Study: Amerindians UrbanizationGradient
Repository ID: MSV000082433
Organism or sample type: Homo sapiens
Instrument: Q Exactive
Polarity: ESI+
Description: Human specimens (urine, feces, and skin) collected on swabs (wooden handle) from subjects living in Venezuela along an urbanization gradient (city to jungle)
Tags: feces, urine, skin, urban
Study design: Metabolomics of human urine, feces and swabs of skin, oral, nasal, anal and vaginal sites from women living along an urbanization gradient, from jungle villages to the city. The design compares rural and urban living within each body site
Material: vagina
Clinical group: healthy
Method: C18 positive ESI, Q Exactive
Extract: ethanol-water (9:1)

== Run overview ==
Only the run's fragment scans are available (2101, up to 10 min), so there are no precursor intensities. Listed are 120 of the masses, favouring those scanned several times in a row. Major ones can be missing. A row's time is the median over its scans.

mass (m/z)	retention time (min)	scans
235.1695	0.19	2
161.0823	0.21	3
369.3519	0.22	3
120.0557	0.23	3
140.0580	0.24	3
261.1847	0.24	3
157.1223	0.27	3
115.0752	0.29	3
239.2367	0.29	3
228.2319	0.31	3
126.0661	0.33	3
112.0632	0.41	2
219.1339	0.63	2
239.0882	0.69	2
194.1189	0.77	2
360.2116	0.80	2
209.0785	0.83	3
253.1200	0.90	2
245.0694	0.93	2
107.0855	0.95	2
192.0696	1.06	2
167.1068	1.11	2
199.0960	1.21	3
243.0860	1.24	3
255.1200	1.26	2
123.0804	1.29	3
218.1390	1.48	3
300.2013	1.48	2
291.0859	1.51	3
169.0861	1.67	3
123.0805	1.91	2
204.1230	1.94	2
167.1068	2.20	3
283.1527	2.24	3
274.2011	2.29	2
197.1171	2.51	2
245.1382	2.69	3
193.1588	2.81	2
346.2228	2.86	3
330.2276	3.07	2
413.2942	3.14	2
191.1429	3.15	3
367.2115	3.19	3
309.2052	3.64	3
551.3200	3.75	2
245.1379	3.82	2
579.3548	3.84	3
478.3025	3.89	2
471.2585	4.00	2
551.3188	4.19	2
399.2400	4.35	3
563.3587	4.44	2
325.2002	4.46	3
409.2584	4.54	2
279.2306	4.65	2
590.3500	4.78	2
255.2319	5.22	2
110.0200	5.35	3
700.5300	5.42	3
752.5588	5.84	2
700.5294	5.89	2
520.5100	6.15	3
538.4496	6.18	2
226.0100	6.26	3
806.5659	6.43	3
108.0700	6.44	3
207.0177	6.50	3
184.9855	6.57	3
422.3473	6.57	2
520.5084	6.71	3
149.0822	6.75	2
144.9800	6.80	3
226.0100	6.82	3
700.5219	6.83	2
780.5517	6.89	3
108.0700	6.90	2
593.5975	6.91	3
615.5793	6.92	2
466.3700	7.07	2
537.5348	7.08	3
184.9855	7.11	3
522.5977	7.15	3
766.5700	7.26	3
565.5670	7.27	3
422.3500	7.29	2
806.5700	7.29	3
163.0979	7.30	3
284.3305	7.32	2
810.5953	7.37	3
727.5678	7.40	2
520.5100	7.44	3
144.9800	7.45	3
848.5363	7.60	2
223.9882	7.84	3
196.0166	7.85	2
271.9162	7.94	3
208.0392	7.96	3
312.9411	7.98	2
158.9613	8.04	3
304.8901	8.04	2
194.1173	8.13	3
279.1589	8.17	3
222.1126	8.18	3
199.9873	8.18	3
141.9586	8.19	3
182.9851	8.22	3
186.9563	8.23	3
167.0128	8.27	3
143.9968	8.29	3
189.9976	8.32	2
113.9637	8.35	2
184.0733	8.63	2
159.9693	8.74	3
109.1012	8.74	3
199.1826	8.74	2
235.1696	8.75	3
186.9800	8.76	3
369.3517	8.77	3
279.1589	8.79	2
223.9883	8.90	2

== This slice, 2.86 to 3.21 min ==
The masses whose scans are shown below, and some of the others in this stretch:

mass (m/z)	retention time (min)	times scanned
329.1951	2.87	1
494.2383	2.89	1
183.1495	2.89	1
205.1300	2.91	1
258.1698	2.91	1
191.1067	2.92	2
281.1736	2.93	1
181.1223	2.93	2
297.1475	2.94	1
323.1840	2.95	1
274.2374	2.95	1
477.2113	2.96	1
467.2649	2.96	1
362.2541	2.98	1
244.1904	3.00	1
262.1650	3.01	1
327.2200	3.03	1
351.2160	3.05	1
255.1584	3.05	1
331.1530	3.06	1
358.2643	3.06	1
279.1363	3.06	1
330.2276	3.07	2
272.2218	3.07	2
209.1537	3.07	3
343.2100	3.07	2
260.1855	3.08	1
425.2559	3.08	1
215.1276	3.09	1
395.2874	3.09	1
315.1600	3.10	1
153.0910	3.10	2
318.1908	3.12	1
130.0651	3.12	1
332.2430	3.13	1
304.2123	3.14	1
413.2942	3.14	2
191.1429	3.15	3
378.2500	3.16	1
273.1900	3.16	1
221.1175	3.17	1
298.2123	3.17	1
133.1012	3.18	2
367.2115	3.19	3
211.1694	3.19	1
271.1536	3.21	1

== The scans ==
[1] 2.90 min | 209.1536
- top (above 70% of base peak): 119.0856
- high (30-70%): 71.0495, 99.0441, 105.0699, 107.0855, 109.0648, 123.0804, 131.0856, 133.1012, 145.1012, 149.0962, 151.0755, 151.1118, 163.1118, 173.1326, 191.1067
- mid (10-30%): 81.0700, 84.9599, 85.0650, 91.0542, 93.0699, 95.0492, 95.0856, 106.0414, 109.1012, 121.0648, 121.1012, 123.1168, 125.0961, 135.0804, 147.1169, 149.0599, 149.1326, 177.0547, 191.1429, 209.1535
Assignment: Peaks explained: 131.0856 C10H11+, 119.0856 C9H11+, 109.0648 C7H9O+, 105.0699 C8H9+, 99.0441 C5H7O2+, 71.0495 C4H7O+. Composition C13H21O2+; not identified further. Confidence 1.00.

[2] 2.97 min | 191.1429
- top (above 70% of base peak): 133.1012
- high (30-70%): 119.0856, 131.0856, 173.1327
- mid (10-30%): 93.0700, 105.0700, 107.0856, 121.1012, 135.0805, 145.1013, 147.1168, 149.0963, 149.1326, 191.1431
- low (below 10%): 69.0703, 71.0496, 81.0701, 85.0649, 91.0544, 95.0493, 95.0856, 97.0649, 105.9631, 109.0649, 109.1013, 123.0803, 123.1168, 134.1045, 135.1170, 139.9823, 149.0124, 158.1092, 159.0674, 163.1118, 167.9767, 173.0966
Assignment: Peaks explained: 173.1327 C13H17+, 131.0856 C10H11+. Composition C13H19O+; not identified further. Confidence 1.00.

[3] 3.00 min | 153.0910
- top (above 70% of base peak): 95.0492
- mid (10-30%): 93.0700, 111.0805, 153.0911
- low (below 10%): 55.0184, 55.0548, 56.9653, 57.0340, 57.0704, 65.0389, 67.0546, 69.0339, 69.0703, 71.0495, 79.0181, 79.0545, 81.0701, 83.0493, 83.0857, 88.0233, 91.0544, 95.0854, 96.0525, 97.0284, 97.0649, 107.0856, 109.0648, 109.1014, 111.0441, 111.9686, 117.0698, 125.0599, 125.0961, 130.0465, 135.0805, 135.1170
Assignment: Composition C9H13O2+; not identified further. Confidence 1.00.

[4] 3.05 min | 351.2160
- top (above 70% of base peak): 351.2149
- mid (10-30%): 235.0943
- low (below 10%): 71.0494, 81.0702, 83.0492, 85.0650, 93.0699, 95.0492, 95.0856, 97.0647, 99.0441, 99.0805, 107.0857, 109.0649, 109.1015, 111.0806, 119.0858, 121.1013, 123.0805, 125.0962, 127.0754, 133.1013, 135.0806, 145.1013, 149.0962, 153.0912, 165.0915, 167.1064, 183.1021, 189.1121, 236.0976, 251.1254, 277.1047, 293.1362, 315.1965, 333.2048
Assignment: Peaks explained: 293.1362 C14H22NaO5+, 235.0943 C11H16NaO4+, 109.0649 C7H9O+. Ion formula probably C18H32NaO5+. Confidence 0.61.

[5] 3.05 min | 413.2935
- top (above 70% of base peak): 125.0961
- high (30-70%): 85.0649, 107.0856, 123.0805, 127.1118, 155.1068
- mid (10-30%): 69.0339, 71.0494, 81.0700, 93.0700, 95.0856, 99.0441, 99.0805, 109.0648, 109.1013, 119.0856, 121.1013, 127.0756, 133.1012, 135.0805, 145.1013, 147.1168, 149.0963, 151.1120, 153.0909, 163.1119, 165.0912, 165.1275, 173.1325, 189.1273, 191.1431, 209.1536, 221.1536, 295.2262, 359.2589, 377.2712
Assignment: Mass differences fit 2 H2O to 377.2712. Fragments with one fitting formula: 109.1013 C8H13+, 107.0856 C8H11+, 95.0856 C7H11+, 93.0700 C7H9+, 71.0494 C4H7O+.

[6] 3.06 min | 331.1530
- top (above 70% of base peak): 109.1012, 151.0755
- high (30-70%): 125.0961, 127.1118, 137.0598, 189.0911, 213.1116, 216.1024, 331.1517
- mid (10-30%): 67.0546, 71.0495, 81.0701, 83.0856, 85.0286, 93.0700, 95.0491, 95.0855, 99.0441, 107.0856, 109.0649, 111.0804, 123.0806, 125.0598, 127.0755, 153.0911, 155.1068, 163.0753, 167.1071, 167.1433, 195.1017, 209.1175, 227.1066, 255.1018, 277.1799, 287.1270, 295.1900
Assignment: Fragments with one fitting formula: 109.1012 C8H13+, 107.0856 C8H11+, 95.0855 C7H11+, 93.0700 C7H9+, 67.0546 C5H7+. Candidate ion formulas, none certain: C19H23O5+ 0.43.

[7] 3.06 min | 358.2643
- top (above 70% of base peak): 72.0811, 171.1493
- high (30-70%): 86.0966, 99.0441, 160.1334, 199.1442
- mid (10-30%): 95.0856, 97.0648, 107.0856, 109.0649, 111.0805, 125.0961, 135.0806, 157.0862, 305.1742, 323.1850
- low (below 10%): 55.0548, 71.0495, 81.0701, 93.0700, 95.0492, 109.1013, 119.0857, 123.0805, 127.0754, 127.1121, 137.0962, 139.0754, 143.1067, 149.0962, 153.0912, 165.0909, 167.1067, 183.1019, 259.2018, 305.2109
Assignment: Fragments with one fitting formula: 157.0862 C8H13O3+, 107.0856 C8H11+, 95.0856 C7H11+, 86.0966 C5H12N+, 72.0811 C4H10N+. Commonly read as 86.0966 (leucine or isoleucine immonium), though other structures fit.

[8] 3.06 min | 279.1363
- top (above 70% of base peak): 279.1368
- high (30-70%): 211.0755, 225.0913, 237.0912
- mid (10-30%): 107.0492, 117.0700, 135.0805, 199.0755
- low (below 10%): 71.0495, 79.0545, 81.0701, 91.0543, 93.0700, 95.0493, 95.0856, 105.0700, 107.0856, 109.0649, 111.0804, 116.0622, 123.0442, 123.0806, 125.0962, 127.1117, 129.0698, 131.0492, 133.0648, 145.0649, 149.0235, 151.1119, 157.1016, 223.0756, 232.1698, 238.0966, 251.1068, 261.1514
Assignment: Tentatively Oc1ccc2cc1Oc1ccc(cc1)CCC=CC=CC2 or a related isomer (C19H18O2, [M+H]+). Confidence 0.51.
Structure candidates for C19H18O2 [M+H]+, most likely first: 0.41 Oc1ccc2cc1Oc1ccc(cc1)CCC=CC=CC2; 0.03 Oc1ccc2cc1-c1cc(ccc1O)CCC=CC=CC2; 0.56 none of these

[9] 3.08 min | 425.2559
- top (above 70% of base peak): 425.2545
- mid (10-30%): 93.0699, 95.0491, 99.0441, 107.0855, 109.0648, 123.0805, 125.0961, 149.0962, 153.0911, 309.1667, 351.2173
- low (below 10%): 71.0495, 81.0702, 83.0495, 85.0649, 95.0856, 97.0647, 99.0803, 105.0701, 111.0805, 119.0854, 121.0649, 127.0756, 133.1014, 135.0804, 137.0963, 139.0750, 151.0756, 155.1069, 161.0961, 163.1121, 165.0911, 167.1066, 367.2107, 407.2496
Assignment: Fragments with one fitting formula: 107.0855 C8H11+, 95.0856 C7H11+, 93.0699 C7H9+, 83.0495 C5H7O+, 81.0702 C6H9+.

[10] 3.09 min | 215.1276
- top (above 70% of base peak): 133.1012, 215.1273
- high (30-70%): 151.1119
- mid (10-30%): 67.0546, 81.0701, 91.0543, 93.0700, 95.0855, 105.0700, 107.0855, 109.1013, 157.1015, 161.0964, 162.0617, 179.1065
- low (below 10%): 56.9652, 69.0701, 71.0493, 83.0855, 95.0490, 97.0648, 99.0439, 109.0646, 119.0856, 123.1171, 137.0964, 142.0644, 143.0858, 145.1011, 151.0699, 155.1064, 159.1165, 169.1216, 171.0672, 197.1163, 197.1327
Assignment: Mass differences fit 2 H2O to 179.1065, 3 H2O to 161.0964, CH2O2 + H2O to 151.1119. Assigned ions: 179.1065 C11H15O2+, 161.0964 C11H13O+, 151.1119 C10H15O+, 109.1013 C8H13+, 95.0855 C7H11+, 91.0543 C7H7+. A weak lead: FA 11:2;O2, C11H18O4, [M+H]+. Confidence 0.59.

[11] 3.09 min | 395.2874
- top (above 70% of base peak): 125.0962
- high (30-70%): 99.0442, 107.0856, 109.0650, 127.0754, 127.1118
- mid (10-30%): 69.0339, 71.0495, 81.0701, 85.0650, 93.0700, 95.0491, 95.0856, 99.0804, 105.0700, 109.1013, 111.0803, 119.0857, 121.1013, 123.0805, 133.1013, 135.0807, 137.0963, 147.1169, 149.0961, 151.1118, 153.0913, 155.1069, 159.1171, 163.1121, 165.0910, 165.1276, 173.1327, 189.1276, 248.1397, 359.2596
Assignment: Fragments with one fitting formula: 119.0857 C9H11+, 109.1013 C8H13+, 107.0856 C8H11+, 95.0856 C7H11+, 93.0700 C7H9+.

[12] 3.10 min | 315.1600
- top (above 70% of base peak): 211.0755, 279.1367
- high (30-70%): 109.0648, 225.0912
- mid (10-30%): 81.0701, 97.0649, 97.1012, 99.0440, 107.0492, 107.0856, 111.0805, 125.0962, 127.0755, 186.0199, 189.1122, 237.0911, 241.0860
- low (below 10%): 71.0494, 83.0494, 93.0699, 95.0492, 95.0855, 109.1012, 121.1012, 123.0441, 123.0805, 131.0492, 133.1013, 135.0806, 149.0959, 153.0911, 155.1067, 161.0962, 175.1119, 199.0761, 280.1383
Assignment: Fragment formulas: 279.1367 C19H19O2+, 237.0911 C16H13O2+, 225.0912 C15H13O2+, 211.0755 C14H11O2+, 109.0648 C7H9O+, 81.0701 C6H9+. Ion C19H23O4+, likely [M+H]+ of C19H22O4; structure open. Confidence 0.77.
Structure candidates for C19H22O4 [M+H]+, most likely first: 0.16 Oc1ccc2cc1Oc1ccc(cc1)CCC(O)CC(O)CC2; 0.06 Oc1ccc2cc1-c1cc(ccc1O)CCC(O)CC(O)CC2; 0.78 none of these

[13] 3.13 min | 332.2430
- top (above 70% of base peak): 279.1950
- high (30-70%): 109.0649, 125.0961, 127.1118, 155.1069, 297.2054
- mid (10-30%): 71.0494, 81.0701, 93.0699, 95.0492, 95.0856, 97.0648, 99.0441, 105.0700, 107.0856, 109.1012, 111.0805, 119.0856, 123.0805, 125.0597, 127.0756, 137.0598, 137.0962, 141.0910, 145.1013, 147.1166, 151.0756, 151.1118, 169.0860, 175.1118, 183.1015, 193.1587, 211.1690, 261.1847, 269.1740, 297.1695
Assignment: Mass differences fit H2O + NH3 to 297.2054. Assigned ions: 297.2054 C17H29O4+, 279.1950 C17H27O3+, 109.0649 C7H9O+. Ion C17H34NO5+, likely [M+NH4]+ of C17H30O5; structure open. Confidence 0.84.

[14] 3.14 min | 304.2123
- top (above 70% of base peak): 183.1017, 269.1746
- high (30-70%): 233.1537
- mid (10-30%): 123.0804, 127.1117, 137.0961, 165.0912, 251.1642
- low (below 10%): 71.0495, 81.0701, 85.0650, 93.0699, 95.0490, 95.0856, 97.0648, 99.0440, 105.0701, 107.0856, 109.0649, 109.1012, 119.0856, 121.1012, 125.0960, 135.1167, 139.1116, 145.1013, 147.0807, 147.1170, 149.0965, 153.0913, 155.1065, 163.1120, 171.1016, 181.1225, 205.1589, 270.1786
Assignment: Mass differences fit H2O + NH3 to 269.1746. Assigned ions: 269.1746 C15H25O4+, 251.1642 C15H23O3+, 233.1537 C15H21O2+, 137.0961 C9H13O+. Ion C15H30NO5+, likely [M+NH4]+ of C15H26O5; structure open. Confidence 0.77.

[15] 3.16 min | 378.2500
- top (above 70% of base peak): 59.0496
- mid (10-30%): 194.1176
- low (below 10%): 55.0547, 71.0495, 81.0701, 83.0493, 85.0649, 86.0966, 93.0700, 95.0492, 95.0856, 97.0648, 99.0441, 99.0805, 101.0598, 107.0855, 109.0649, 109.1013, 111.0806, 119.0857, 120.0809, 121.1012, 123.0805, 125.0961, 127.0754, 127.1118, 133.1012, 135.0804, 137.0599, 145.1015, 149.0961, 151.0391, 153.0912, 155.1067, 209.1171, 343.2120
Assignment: Ion C18H36NO7+, likely [M+NH4]+ of C18H32O7; structure open. Confidence 0.97.

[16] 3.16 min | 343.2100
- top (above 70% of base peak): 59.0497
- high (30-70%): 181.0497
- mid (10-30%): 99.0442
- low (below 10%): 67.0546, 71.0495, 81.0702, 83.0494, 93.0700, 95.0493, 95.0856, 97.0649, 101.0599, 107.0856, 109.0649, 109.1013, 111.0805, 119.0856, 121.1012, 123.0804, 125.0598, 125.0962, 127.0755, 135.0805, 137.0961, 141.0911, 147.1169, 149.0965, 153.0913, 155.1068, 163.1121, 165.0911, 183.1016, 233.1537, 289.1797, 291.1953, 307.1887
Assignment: Ion formula probably C18H31O6+. Confidence 0.78.

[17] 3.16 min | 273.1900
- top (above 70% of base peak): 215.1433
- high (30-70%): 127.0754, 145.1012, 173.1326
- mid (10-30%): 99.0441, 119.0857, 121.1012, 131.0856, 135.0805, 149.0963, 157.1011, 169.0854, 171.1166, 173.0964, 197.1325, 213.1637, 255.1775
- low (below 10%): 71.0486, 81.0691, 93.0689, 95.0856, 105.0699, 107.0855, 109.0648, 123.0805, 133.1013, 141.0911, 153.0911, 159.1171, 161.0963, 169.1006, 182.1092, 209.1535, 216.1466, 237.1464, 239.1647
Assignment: Fragments with one fitting formula: 95.0856 C7H11+.

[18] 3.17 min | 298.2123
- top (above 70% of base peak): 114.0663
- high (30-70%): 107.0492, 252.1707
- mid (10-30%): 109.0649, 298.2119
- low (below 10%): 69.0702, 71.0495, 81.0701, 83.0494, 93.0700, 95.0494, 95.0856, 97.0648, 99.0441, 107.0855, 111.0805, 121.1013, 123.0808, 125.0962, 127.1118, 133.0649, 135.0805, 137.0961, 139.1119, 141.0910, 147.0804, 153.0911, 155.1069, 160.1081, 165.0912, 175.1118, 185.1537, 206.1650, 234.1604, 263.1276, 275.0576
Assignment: Mass differences fit C2H6O to 252.1707. Ion C15H28N3O3+, likely [M+H]+ of C15H27N3O3; structure open. A better scan would help confirm this. Confidence 0.75.

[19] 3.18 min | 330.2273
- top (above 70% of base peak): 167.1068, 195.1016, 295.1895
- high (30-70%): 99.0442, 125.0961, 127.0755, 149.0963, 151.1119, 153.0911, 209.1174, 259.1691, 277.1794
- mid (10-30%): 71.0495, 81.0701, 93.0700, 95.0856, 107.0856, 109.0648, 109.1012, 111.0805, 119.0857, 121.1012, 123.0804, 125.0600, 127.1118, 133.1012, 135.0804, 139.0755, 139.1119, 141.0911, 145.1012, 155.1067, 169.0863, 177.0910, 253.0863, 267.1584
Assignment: Mass differences fit H2O + NH3 to 295.1895. Assigned ions: 295.1895 C17H27O4+, 277.1794 C17H25O3+, 167.1068 C10H15O2+, 127.0755 C7H11O2+. Ion formula probably C17H32NO5+. Confidence 0.63.

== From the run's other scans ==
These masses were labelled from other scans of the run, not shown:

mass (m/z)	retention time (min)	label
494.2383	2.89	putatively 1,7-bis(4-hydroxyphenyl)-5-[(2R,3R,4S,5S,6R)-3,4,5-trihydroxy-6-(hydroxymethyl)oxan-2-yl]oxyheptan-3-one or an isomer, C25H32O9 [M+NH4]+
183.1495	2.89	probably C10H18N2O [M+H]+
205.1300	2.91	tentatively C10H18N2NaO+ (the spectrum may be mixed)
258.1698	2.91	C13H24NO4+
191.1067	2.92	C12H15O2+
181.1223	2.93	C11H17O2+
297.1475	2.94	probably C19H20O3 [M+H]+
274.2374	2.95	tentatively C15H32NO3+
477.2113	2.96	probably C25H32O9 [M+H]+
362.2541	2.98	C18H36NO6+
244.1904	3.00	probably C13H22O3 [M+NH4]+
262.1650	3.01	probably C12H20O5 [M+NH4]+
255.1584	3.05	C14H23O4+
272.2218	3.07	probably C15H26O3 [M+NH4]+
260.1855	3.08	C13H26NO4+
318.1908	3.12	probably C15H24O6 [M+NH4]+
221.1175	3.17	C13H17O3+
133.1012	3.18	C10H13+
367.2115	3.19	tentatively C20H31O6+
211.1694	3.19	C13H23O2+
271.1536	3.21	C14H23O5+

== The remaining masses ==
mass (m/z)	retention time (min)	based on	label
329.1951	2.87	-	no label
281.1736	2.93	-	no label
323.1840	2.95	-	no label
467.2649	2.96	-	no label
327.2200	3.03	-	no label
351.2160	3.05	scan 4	tentatively C18H32NaO5+
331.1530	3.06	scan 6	no label
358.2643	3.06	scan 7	no label
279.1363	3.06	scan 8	tentatively Oc1ccc2cc1Oc1ccc(cc1)CCC=CC=CC2 or an isomer, C19H18O2 [M+H]+
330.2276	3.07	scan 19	tentatively C17H32NO5+
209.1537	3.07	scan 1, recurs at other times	C13H21O2+ (perhaps background, or a peak's tail)
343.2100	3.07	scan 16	tentatively C18H31O6+
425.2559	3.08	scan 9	no label
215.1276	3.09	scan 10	tentatively FA 11:2;O2, C11H18O4 [M+H]+
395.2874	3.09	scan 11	no label
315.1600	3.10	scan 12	probably C19H22O4 [M+H]+
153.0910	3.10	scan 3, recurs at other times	C9H13O2+ (perhaps background, or a peak's tail)
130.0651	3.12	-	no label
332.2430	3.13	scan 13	probably C17H30O5 [M+NH4]+
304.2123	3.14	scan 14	probably C15H26O5 [M+NH4]+
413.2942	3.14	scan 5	no label
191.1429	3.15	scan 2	C13H19O+
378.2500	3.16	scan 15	probably C18H32O7 [M+NH4]+
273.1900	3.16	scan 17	no label
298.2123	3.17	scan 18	probably C15H27N3O3 [M+H]+